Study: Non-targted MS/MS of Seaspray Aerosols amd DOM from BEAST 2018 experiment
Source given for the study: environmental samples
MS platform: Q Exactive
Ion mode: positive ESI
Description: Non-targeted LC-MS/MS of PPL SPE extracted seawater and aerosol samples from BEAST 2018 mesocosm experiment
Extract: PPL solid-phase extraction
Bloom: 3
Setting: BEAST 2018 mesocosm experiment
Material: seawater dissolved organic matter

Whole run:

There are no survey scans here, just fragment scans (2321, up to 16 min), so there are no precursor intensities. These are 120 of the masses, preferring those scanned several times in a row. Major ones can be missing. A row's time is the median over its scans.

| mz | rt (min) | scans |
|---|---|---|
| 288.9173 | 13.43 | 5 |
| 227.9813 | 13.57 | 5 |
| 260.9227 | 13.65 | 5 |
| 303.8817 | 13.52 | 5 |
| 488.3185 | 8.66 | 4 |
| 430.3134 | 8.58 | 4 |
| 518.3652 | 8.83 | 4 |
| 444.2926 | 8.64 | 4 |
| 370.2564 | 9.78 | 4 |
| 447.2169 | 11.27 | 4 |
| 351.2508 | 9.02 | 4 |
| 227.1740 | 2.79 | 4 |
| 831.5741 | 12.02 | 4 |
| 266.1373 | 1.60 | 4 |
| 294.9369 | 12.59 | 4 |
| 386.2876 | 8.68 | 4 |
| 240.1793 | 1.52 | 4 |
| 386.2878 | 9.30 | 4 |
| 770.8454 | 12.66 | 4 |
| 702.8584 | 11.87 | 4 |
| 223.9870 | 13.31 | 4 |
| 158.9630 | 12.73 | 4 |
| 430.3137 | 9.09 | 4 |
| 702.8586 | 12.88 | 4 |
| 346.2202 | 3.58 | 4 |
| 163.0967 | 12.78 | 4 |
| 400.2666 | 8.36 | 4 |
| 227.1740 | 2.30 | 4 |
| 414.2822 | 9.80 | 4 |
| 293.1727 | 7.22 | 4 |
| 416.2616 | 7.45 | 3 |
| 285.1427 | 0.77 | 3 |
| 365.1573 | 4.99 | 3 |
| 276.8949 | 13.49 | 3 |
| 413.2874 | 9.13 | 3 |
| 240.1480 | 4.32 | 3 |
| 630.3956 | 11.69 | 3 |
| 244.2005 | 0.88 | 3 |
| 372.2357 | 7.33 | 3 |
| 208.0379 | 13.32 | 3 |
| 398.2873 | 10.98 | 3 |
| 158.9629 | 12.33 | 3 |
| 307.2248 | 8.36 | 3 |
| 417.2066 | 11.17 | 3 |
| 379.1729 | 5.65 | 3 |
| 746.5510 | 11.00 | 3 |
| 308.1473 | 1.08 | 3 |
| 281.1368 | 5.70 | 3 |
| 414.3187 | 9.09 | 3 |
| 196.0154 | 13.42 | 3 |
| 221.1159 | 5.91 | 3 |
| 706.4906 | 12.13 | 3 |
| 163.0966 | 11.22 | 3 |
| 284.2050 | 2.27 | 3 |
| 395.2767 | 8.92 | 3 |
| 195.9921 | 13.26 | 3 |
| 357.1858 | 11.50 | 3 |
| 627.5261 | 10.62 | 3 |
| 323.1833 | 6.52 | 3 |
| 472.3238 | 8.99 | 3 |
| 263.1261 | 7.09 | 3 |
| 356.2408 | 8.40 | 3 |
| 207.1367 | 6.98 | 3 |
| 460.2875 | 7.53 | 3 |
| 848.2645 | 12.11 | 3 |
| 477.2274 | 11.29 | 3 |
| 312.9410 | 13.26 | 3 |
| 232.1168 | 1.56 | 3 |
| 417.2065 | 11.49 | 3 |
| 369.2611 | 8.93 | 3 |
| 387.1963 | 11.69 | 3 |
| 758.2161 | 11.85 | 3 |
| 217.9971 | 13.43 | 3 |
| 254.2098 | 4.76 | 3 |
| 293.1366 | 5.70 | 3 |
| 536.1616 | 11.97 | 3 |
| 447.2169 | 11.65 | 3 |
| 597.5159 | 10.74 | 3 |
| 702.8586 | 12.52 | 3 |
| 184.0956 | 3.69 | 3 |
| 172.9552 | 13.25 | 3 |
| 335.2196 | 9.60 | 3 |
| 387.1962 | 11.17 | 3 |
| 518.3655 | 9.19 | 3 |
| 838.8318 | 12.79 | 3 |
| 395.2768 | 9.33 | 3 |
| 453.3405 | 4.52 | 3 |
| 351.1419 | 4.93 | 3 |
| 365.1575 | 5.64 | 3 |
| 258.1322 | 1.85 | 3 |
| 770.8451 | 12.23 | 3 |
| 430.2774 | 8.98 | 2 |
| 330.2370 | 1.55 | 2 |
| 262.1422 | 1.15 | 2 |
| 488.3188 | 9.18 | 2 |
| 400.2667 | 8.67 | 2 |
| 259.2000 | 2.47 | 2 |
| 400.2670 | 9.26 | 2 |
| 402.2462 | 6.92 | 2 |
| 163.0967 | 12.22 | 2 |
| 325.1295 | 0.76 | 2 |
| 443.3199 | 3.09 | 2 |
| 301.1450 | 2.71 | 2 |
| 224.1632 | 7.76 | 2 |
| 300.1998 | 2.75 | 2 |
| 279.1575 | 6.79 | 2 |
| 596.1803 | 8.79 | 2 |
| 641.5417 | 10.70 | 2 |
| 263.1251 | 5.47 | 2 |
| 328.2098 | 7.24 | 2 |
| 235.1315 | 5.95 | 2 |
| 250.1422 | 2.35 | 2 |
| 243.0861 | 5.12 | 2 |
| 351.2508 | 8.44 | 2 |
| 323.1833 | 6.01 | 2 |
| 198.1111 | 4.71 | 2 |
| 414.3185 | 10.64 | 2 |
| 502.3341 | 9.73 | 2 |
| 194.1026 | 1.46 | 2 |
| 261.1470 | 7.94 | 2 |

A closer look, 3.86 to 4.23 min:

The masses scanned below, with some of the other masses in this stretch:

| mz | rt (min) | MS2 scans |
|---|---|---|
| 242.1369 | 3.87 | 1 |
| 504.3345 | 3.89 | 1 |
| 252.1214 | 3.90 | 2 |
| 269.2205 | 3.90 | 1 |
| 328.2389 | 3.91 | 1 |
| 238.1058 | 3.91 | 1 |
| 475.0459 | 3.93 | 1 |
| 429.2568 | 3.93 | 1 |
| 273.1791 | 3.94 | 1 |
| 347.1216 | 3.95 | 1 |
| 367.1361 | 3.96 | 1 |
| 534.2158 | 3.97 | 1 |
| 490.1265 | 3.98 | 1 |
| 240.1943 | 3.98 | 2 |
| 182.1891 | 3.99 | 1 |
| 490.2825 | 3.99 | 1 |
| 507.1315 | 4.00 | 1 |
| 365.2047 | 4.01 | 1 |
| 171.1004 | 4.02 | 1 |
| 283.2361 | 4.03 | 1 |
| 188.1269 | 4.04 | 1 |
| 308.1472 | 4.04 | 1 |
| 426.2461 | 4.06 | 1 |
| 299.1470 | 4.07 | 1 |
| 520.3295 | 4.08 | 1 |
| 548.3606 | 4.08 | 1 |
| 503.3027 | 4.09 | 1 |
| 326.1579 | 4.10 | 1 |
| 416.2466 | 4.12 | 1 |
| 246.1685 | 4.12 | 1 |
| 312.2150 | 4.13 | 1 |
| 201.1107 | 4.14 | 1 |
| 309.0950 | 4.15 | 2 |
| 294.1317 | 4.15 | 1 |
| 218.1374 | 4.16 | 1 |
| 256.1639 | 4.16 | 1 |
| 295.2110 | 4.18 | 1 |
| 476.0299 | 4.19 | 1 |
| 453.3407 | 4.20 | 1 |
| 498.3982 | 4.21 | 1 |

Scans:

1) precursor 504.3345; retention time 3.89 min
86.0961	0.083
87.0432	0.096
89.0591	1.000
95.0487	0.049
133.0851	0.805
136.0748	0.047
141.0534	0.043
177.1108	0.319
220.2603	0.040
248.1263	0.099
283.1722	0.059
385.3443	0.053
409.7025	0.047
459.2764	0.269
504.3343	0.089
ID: Tentatively CCOCCOCCOCCOCCOCCOCCOCCOCCOCCOCCO (C22H46O11, [M+NH4]+).
Peak formulas, by exact mass: 504.3343 C22H50NO11+ precursor; 459.2764 C20H43O11+ (C2H7N lost); 248.1263 C14H18NO3+; 177.1108 C8H17O4+; 141.0534 C7H9O3+; 133.0851 C6H13O3+; 95.0487 C6H7O+; 89.0591 C4H9O2+; 87.0432 C4H7O2+
Structure candidates for C22H46O11 [M+NH4]+, most likely first: 62% CCOCCOCCOCCOCCOCCOCCOCCOCCOCCOCCO; 3% OCCOCCOCCOCCOCCCCOCCOCCOCCOCCOCCO; 35% not listed

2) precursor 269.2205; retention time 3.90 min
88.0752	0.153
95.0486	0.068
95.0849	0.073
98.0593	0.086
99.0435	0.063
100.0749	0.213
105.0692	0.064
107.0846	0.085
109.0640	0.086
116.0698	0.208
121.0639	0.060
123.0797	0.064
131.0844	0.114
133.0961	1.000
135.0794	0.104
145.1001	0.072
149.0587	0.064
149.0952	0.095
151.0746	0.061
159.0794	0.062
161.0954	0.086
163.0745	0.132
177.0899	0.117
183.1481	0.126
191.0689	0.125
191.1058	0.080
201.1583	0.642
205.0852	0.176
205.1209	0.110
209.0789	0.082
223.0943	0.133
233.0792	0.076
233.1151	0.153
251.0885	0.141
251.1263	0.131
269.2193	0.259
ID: Losses from the precursor: C5H8 to 201.1583. Fragments with one fitting formula: 133.0961 C5H13N2O2+, 123.0797 C8H11O+, 116.0698 C5H10NO2+, 109.0640 C7H9O+, 107.0846 C8H11+, 100.0749 C5H10NO+, 99.0435 C5H7O2+, 98.0593 C5H8NO+, 95.0849 C7H11+, 95.0486 C6H7O+, 88.0752 C4H10NO+. Candidate ion formulas, none certain: C15H29N2O2+ 0.33. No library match.

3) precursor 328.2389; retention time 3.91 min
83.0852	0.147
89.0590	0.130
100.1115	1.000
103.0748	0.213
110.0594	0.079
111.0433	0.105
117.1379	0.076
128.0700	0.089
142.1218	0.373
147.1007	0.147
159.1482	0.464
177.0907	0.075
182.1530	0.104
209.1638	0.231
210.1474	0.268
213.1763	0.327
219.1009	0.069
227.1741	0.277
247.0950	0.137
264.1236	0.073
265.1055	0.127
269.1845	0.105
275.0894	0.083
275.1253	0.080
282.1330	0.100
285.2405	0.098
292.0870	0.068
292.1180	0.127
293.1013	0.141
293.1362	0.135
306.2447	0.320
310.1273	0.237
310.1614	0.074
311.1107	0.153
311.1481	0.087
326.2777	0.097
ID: Fragments with one fitting formula: 159.1482 C8H19N2O+, 142.1218 C8H16NO+, 128.0700 C6H10NO2+, 117.1379 C6H17N2+, 111.0433 C6H7O2+, 110.0594 C6H8NO+, 103.0748 C5H11O2+, 100.1115 C6H14N+, 89.0590 C4H9O2+, 83.0852 C6H11+. Formula: undetermined. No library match.

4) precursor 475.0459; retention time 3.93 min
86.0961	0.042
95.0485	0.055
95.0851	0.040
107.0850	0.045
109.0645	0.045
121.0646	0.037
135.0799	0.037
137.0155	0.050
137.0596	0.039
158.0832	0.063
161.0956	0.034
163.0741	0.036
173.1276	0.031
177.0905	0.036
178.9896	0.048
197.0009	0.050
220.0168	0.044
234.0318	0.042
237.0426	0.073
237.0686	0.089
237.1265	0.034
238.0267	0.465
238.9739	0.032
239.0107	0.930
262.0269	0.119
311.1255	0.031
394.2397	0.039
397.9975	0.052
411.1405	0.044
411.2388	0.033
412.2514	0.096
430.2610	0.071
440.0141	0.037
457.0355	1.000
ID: Losses from the precursor: H2O to 457.0355. Fragments with one fitting formula: 95.0485 C6H7O+. Formula: undetermined. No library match.

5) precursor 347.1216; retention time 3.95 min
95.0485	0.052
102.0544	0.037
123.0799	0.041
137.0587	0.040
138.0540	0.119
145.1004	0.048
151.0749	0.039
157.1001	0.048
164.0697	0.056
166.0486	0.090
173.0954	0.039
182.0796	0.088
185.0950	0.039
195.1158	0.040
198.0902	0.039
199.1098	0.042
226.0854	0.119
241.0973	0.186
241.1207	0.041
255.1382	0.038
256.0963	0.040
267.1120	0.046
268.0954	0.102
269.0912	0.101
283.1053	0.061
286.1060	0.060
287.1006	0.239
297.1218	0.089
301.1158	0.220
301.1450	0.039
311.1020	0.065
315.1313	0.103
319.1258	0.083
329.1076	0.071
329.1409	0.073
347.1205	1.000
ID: C17H19N2O6+; most likely C17H18N2O6 as [M+H]+. No structure assigned. A better scan would help confirm this.
Peak formulas, by exact mass: 347.1205 C17H19N2O6+ precursor; 319.1258 C16H19N2O5+ (CO lost); 301.1158 C16H17N2O4+ (CH2O2 lost); 287.1006 C15H15N2O4+ (C2H4O2 lost); 286.1060 C16H16NO4+ (CH3NO2 lost); 283.1053 C16H15N2O3+ (CH2O2 + H2O lost); 269.0912 C15H13N2O3+ (C2H6O3 lost); 268.0954 C16H14NO3+ (CH5NO3 lost); 267.1120 C16H15N2O2+ (CH4O4 lost); 241.1207 C16H17O2+ (CH2N2O4 lost); 226.0854 C14H12NO2+ (C3H7NO4 lost); 199.1098 C14H15O+ (C3H4N2O5 lost); 198.0902 C13H12NO+ (C4H7NO5 lost); 195.1158 C15H15+ (C2H4N2O6 lost); 185.0950 C13H13O+ (C4H6N2O5 lost); 182.0796 C9H12NO3+ (C8H7NO3 lost); 173.0954 C12H13O+ (C5H6N2O5 lost); 166.0486 C8H8NO3+ (C9H11NO3 lost); 164.0697 C9H10NO2+ (C8H9NO4 lost); 157.1001 C12H13+ (C5H6N2O6 lost); 151.0749 C9H11O2+ (C8H8N2O4 lost); 145.1004 C11H13+; 138.0540 C7H8NO2+; 137.0587 C8H9O2+; 123.0799 C8H11O+; 102.0544 C4H8NO2+; 95.0485 C6H7O+

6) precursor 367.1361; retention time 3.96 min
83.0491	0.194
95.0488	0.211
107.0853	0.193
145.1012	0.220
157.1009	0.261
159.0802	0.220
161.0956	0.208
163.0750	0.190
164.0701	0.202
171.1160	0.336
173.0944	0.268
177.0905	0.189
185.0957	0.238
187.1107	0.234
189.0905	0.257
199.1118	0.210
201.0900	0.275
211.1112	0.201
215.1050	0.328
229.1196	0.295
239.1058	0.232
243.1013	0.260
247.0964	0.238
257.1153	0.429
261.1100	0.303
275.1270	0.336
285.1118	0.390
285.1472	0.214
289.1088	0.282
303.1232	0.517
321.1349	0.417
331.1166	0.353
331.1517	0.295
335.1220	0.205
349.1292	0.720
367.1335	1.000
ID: Fragments with one fitting formula: 171.1160 C13H15+, 95.0488 C6H7O+, 83.0491 C5H7O+. Formula: undetermined. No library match.

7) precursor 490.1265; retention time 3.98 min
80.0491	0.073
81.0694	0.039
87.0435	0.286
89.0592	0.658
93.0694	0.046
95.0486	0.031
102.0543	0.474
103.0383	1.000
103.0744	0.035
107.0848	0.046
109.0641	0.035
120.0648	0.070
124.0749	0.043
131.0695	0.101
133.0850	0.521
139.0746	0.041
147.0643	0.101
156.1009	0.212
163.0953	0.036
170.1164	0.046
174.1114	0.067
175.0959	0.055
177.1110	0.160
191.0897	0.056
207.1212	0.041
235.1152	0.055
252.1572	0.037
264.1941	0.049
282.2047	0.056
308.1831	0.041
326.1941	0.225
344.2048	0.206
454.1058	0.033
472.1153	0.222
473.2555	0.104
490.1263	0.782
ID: Losses from the precursor: H2O to 472.1153. Fragments with one fitting formula: 174.1114 C8H16NO3+, 156.1009 C8H14NO2+, 147.0643 C6H11O4+, 133.0850 C6H13O3+, 131.0695 C6H11O3+, 120.0648 C4H10NO3+, 103.0383 C4H7O3+, 102.0543 C4H8NO2+, 89.0592 C4H9O2+, 87.0435 C4H7O2+, 80.0491 C5H6N+. Commonly read as 133.0850 (polyethylene glycol unit), 89.0592 (polyethylene glycol unit), though other structures fit. Candidate ion formulas, none certain: C30H20NO6+ 0.37; C22H29KNO7S+ 0.33. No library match.

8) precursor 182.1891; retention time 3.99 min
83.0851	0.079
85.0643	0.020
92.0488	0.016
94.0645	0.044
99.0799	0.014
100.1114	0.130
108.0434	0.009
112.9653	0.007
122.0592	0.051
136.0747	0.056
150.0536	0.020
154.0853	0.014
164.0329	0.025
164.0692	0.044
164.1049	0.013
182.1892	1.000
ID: The ion is C12H24N+.

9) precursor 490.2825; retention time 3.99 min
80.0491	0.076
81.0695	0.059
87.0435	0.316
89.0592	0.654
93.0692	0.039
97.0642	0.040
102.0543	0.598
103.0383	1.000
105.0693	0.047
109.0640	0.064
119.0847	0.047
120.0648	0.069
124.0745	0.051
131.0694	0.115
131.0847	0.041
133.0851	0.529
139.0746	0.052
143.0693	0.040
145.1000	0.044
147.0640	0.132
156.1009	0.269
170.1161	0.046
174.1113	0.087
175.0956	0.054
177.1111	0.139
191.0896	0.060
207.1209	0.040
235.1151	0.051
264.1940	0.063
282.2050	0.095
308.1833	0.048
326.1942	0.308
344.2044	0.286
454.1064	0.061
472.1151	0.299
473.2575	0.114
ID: Best ion formula, uncertain: C20H44NO12+.
Peak formulas, by exact mass: 473.2575 C20H41O12+ (NH3 lost); 344.2044 C17H30NO6+; 326.1942 C17H28NO5+; 264.1940 C16H26NO2+; 235.1151 C10H19O6+; 207.1209 C9H19O5+; 191.0896 C8H15O5+; 177.1111 C8H17O4+; 175.0956 C8H15O4+; 174.1113 C8H16NO3+; 170.1161 C9H16NO2+; 156.1009 C8H14NO2+; 147.0640 C6H11O4+; 145.1000 C11H13+; 143.0693 C7H11O3+; 139.0746 C8H11O2+; 133.0851 C6H13O3+; 131.0847 C10H11+; 131.0694 C6H11O3+; 124.0745 C7H10NO+; 120.0648 C4H10NO3+; 119.0847 C9H11+; 109.0640 C7H9O+; 105.0693 C8H9+; 103.0383 C4H7O3+; 102.0543 C4H8NO2+; 97.0642 C6H9O+; 89.0592 C4H9O2+; 87.0435 C4H7O2+; 81.0695 C6H9+; 80.0491 C5H6N+

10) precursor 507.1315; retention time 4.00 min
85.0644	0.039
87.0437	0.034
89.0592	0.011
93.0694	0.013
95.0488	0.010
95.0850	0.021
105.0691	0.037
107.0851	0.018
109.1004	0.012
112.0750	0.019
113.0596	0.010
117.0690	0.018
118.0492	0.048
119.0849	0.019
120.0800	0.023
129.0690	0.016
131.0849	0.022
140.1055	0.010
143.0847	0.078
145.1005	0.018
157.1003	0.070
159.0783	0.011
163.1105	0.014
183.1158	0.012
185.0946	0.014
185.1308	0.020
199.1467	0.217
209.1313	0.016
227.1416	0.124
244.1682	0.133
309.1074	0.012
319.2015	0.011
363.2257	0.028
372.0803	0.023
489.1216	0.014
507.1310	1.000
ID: Fragments with one fitting formula: 163.1105 C11H15O+, 157.1003 C12H13+, 145.1005 C11H13+, 143.0847 C11H11+, 131.0849 C10H11+, 129.0690 C10H9+, 120.0800 C8H10N+, 119.0849 C9H11+, 118.0492 C4H8NO3+, 117.0690 C9H9+, 112.0750 C6H10NO+, 109.1004 C8H13+, 107.0851 C8H11+, 105.0691 C8H9+, 95.0850 C7H11+, 93.0694 C7H9+, 89.0592 C4H9O2+, 87.0437 C4H7O2+, 85.0644 C5H9O+. Formula: undetermined. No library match.

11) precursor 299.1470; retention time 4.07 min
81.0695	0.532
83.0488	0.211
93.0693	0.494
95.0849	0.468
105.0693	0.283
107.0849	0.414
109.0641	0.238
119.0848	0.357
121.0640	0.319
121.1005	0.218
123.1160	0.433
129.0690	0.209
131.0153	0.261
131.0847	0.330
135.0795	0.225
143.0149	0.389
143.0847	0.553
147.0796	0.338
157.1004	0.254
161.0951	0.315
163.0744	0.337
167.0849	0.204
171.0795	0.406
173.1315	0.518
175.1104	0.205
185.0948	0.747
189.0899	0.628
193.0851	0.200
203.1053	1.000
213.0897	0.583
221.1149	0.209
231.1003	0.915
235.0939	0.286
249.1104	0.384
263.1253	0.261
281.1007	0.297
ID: C15H23O6+; most likely C15H22O6 as [M+H]+. No structure assigned.
Peak formulas, by exact mass: 263.1253 C15H19O4+ (2 H2O lost); 249.1104 C14H17O4+; 231.1003 C14H15O3+; 221.1149 C13H17O3+ (C2H6O3 lost); 213.0897 C14H13O2+; 203.1053 C13H15O2+; 193.0851 C11H13O3+ (C4H10O3 lost); 189.0899 C12H13O2+; 185.0948 C13H13O+; 175.1104 C12H15O+ (C3H8O5 lost); 173.1315 C13H17+ (C2H6O6 lost); 171.0795 C12H11O+; 167.0849 C13H11+; 163.0744 C10H11O2+ (C5H12O4 lost); 161.0951 C11H13O+ (C4H10O5 lost); 157.1004 C12H13+; 147.0796 C10H11O+ (C5H12O5 lost); 143.0847 C11H11+; 135.0795 C9H11O+ (C6H12O5 lost); 131.0847 C10H11+ (C5H12O6 lost); 129.0690 C10H9+; 123.1160 C9H15+ (C6H8O6 lost); 121.1005 C9H13+ (C6H10O6 lost); 121.0640 C8H9O+ (C7H14O5 lost); 119.0848 C9H11+ (C6H12O6 lost); 109.0641 C7H9O+ (C8H14O5 lost); 107.0849 C8H11+ (C7H12O6 lost); 105.0693 C8H9+ (C7H14O6 lost); 95.0849 C7H11+; 93.0693 C7H9+; 83.0488 C5H7O+; 81.0695 C6H9+

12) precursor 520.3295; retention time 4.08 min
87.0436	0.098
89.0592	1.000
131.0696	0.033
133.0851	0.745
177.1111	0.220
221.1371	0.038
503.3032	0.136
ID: [M+NH4]+, C22H46O12, O(CCOCCOCCOCCOCCO)CCOCCOCCOCCOCCOCCO, undecaethylene glycol [level 2] A positional isomer or stereoisomer could give the same spectrum.
Peak formulas, by exact mass: 503.3032 C22H47O12+ (NH3 lost); 221.1371 C10H21O5+; 177.1111 C8H17O4+; 133.0851 C6H13O3+; 131.0696 C6H11O3+; 89.0592 C4H9O2+; 87.0436 C4H7O2+

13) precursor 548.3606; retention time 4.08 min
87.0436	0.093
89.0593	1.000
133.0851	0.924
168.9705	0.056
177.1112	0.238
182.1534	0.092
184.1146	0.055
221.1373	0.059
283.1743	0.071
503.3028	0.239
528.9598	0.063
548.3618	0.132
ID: C24H54NO12+; most likely C24H50O12 as [M+NH4]+. No structure assigned.
Peak formulas, by exact mass: 548.3618 C24H54NO12+ precursor; 503.3028 C22H47O12+ (C2H7N lost); 221.1373 C10H21O5+; 182.1534 C11H20NO+; 177.1112 C8H17O4+; 133.0851 C6H13O3+; 89.0593 C4H9O2+; 87.0436 C4H7O2+
Structure candidates for C24H50O12 [M+NH4]+, most likely first: 13% CCOCCOCCOCCOCCOCCOCCOCCOCCOCCOCCOCCO (in silico); 87% not listed

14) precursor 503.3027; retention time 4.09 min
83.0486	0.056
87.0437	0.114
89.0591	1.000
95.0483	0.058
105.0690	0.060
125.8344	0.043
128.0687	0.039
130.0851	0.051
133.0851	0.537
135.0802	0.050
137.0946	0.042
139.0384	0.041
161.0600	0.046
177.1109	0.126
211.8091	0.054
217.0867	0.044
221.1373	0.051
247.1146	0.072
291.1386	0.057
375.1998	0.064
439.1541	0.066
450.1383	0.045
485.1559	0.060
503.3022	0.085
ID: Comes out with scan 12, and together they fit one molecule, C22H46O12, as [M+NH4]+ there and [M+H]+ here. [M+H]+ of C22H46O12, probably undecaethylene glycol, OCCOCCOCCOCCOCCOCCOCCOCCOCCOCCOCCO. Likely class: Organooxygen compounds.
Peak formulas, by exact mass: 503.3022 C22H47O12+ precursor; 221.1373 C10H21O5+; 177.1109 C8H17O4+; 139.0384 C7H7O3+; 137.0946 C9H13O+; 135.0802 C9H11O+; 133.0851 C6H13O3+; 105.0690 C8H9+; 95.0483 C6H7O+; 89.0591 C4H9O2+; 87.0437 C4H7O2+; 83.0486 C5H7O+
Structure candidates for C22H46O12 [M+H]+, most likely first: 82% undecaethylene glycol, OCCOCCOCCOCCOCCOCCOCCOCCOCCOCCOCCO; 18% not listed

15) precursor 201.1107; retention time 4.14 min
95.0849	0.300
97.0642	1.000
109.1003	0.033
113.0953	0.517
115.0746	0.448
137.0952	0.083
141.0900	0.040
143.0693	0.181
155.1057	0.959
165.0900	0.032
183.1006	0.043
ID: The ion is C10H17O4+.
Peak formulas, by exact mass: 183.1006 C10H15O3+ (H2O lost); 155.1057 C9H15O2+ (CH2O2 lost); 143.0693 C7H11O3+ (C3H6O lost); 141.0900 C8H13O2+ (C2H4O2 lost); 137.0952 C9H13O+ (CH2O2 + H2O lost); 115.0746 C6H11O2+ (C4H6O2 lost); 113.0953 C7H13O+ (C3H4O3 lost); 97.0642 C6H9O+ (C4H8O3 lost); 95.0849 C7H11+ (C3H6O4 lost)

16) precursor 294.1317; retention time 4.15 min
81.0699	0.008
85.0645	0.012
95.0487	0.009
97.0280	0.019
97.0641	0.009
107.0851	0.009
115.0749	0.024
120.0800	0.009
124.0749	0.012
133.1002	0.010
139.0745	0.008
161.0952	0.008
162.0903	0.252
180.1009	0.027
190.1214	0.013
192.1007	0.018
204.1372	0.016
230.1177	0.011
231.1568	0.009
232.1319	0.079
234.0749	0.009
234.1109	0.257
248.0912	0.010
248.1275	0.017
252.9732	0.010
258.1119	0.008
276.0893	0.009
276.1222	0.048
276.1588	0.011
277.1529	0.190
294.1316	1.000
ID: The ion is C15H20NO5+.
Peak formulas, by exact mass: 294.1316 C15H20NO5+ precursor; 276.1222 C15H18NO4+ (H2O lost); 248.1275 C14H18NO3+ (CH2O2 lost); 234.1109 C13H16NO3+ (C2H4O2 lost); 232.1319 C14H18NO2+ (CH2O3 lost); 204.1372 C13H18NO+ (C2H2O4 lost); 192.1007 C11H14NO2+ (C4H6O3 lost); 190.1214 C12H16NO+ (C3H4O4 lost); 180.1009 C10H14NO2+ (C5H6O3 lost); 162.0903 C10H12NO+ (C5H8O4 lost); 124.0749 C7H10NO+ (C8H10O4 lost); 115.0749 C6H11O2+ (C9H9NO3 lost); 97.0280 C5H5O2+ (C10H15NO3 lost); 85.0645 C5H9O+

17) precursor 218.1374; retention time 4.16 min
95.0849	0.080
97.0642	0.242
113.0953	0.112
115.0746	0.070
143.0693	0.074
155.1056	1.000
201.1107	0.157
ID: The ion is C10H20NO4+.
Peak formulas, by exact mass: 201.1107 C10H17O4+ (NH3 lost); 155.1056 C9H15O2+ (CH5NO2 lost); 143.0693 C7H11O3+ (C3H9NO lost); 115.0746 C6H11O2+ (C4H9NO2 lost); 113.0953 C7H13O+ (C3H7NO3 lost); 97.0642 C6H9O+ (C4H11NO3 lost); 95.0849 C7H11+ (C3H9NO4 lost)

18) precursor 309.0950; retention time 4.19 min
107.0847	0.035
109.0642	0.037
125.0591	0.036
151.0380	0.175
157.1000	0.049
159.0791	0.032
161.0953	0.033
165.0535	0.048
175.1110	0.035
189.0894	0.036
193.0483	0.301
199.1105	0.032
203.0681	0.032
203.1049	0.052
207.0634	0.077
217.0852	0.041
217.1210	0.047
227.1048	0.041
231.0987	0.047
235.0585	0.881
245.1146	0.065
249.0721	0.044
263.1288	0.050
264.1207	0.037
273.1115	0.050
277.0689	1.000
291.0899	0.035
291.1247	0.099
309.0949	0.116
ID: C15H17O7+; most likely C15H16O7 as [M+H]+. No structure assigned.
Peak formulas, by exact mass: 309.0949 C15H17O7+ precursor; 277.0689 C14H13O6+ (CH4O lost); 235.0585 C12H11O5+ (C3H6O2 lost); 217.0852 C13H13O3+ (C2H4O4 lost); 207.0634 C11H11O4+ (C4H6O3 lost); 203.1049 C13H15O2+ (C2H2O5 lost); 193.0483 C10H9O4+ (C5H8O3 lost); 165.0535 C9H9O3+ (C6H8O4 lost); 157.1000 C12H13+ (C3H4O7 lost); 151.0380 C8H7O3+ (C7H10O4 lost)

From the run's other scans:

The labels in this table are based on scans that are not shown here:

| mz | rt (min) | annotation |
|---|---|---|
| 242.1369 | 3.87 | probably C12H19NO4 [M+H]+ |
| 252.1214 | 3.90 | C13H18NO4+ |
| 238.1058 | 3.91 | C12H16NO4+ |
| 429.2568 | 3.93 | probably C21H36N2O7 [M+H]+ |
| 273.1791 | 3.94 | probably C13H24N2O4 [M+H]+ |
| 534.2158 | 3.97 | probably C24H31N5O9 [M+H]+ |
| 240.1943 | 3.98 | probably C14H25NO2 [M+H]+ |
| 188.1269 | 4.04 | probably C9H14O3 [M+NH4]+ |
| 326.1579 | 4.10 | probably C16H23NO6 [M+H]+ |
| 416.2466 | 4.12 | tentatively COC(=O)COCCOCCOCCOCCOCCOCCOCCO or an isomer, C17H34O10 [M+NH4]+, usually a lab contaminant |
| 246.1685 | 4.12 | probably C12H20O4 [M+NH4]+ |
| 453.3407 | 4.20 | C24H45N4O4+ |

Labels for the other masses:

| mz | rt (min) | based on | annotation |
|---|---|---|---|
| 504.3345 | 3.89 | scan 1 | tentatively CCOCCOCCOCCOCCOCCOCCOCCOCCOCCOCCO, C22H46O11 [M+NH4]+, usually a lab contaminant |
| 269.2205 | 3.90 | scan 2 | unknown |
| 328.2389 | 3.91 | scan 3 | unknown |
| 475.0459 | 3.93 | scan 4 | unknown |
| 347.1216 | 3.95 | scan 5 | probably C17H18N2O6 [M+H]+ |
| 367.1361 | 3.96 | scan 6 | unknown |
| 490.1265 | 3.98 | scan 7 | unknown |
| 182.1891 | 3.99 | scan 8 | probably C12H24N+ |
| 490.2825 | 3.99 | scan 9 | tentatively C20H44NO12+ |
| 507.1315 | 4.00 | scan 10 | unknown |
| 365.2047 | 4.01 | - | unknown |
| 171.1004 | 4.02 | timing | probably [M+H]+ of the molecule that gives 188.1269 (C9H14O3) |
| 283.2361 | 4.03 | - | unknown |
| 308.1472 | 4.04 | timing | probably [M+H-H2O]+ of the molecule that gives 326.1579 (C16H23NO6) |
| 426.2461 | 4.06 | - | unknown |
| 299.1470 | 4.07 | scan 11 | probably C15H22O6 [M+H]+ |
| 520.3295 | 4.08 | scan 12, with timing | probably [M+NH4]+ of the molecule that gives 503.3027 (likely undecaethylene glycol), usually a lab contaminant |
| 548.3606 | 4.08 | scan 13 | probably C24H50O12 [M+NH4]+, in a PEG-type series, so probably a contaminant |
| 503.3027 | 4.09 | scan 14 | likely undecaethylene glycol, C22H46O12 [M+H]+, usually a lab contaminant |
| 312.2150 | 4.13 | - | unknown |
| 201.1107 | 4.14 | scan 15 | C10H17O4+ |
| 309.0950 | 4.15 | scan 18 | probably C15H16O7 [M+H]+ |
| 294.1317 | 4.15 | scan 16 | C15H20NO5+ |
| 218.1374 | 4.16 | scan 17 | C10H20NO4+ |
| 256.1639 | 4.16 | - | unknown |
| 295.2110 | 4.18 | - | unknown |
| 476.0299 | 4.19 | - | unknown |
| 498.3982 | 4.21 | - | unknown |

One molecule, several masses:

- At 4.04 min, 2 masses probably come from one molecule, C9H14O3: 188.1269 [M+NH4]+ and 171.1004 [M+H]+.
- At 4.09 min, 2 masses probably come from one molecule, likely undecaethylene glycol (C22H46O12), usually a lab contaminant: 503.3027 [M+H]+ and 520.3295 [M+NH4]+.
- At 4.10 min, 2 masses probably come from one molecule, C16H23NO6: 326.1579 [M+H]+ and 308.1472 [M+H-H2O]+.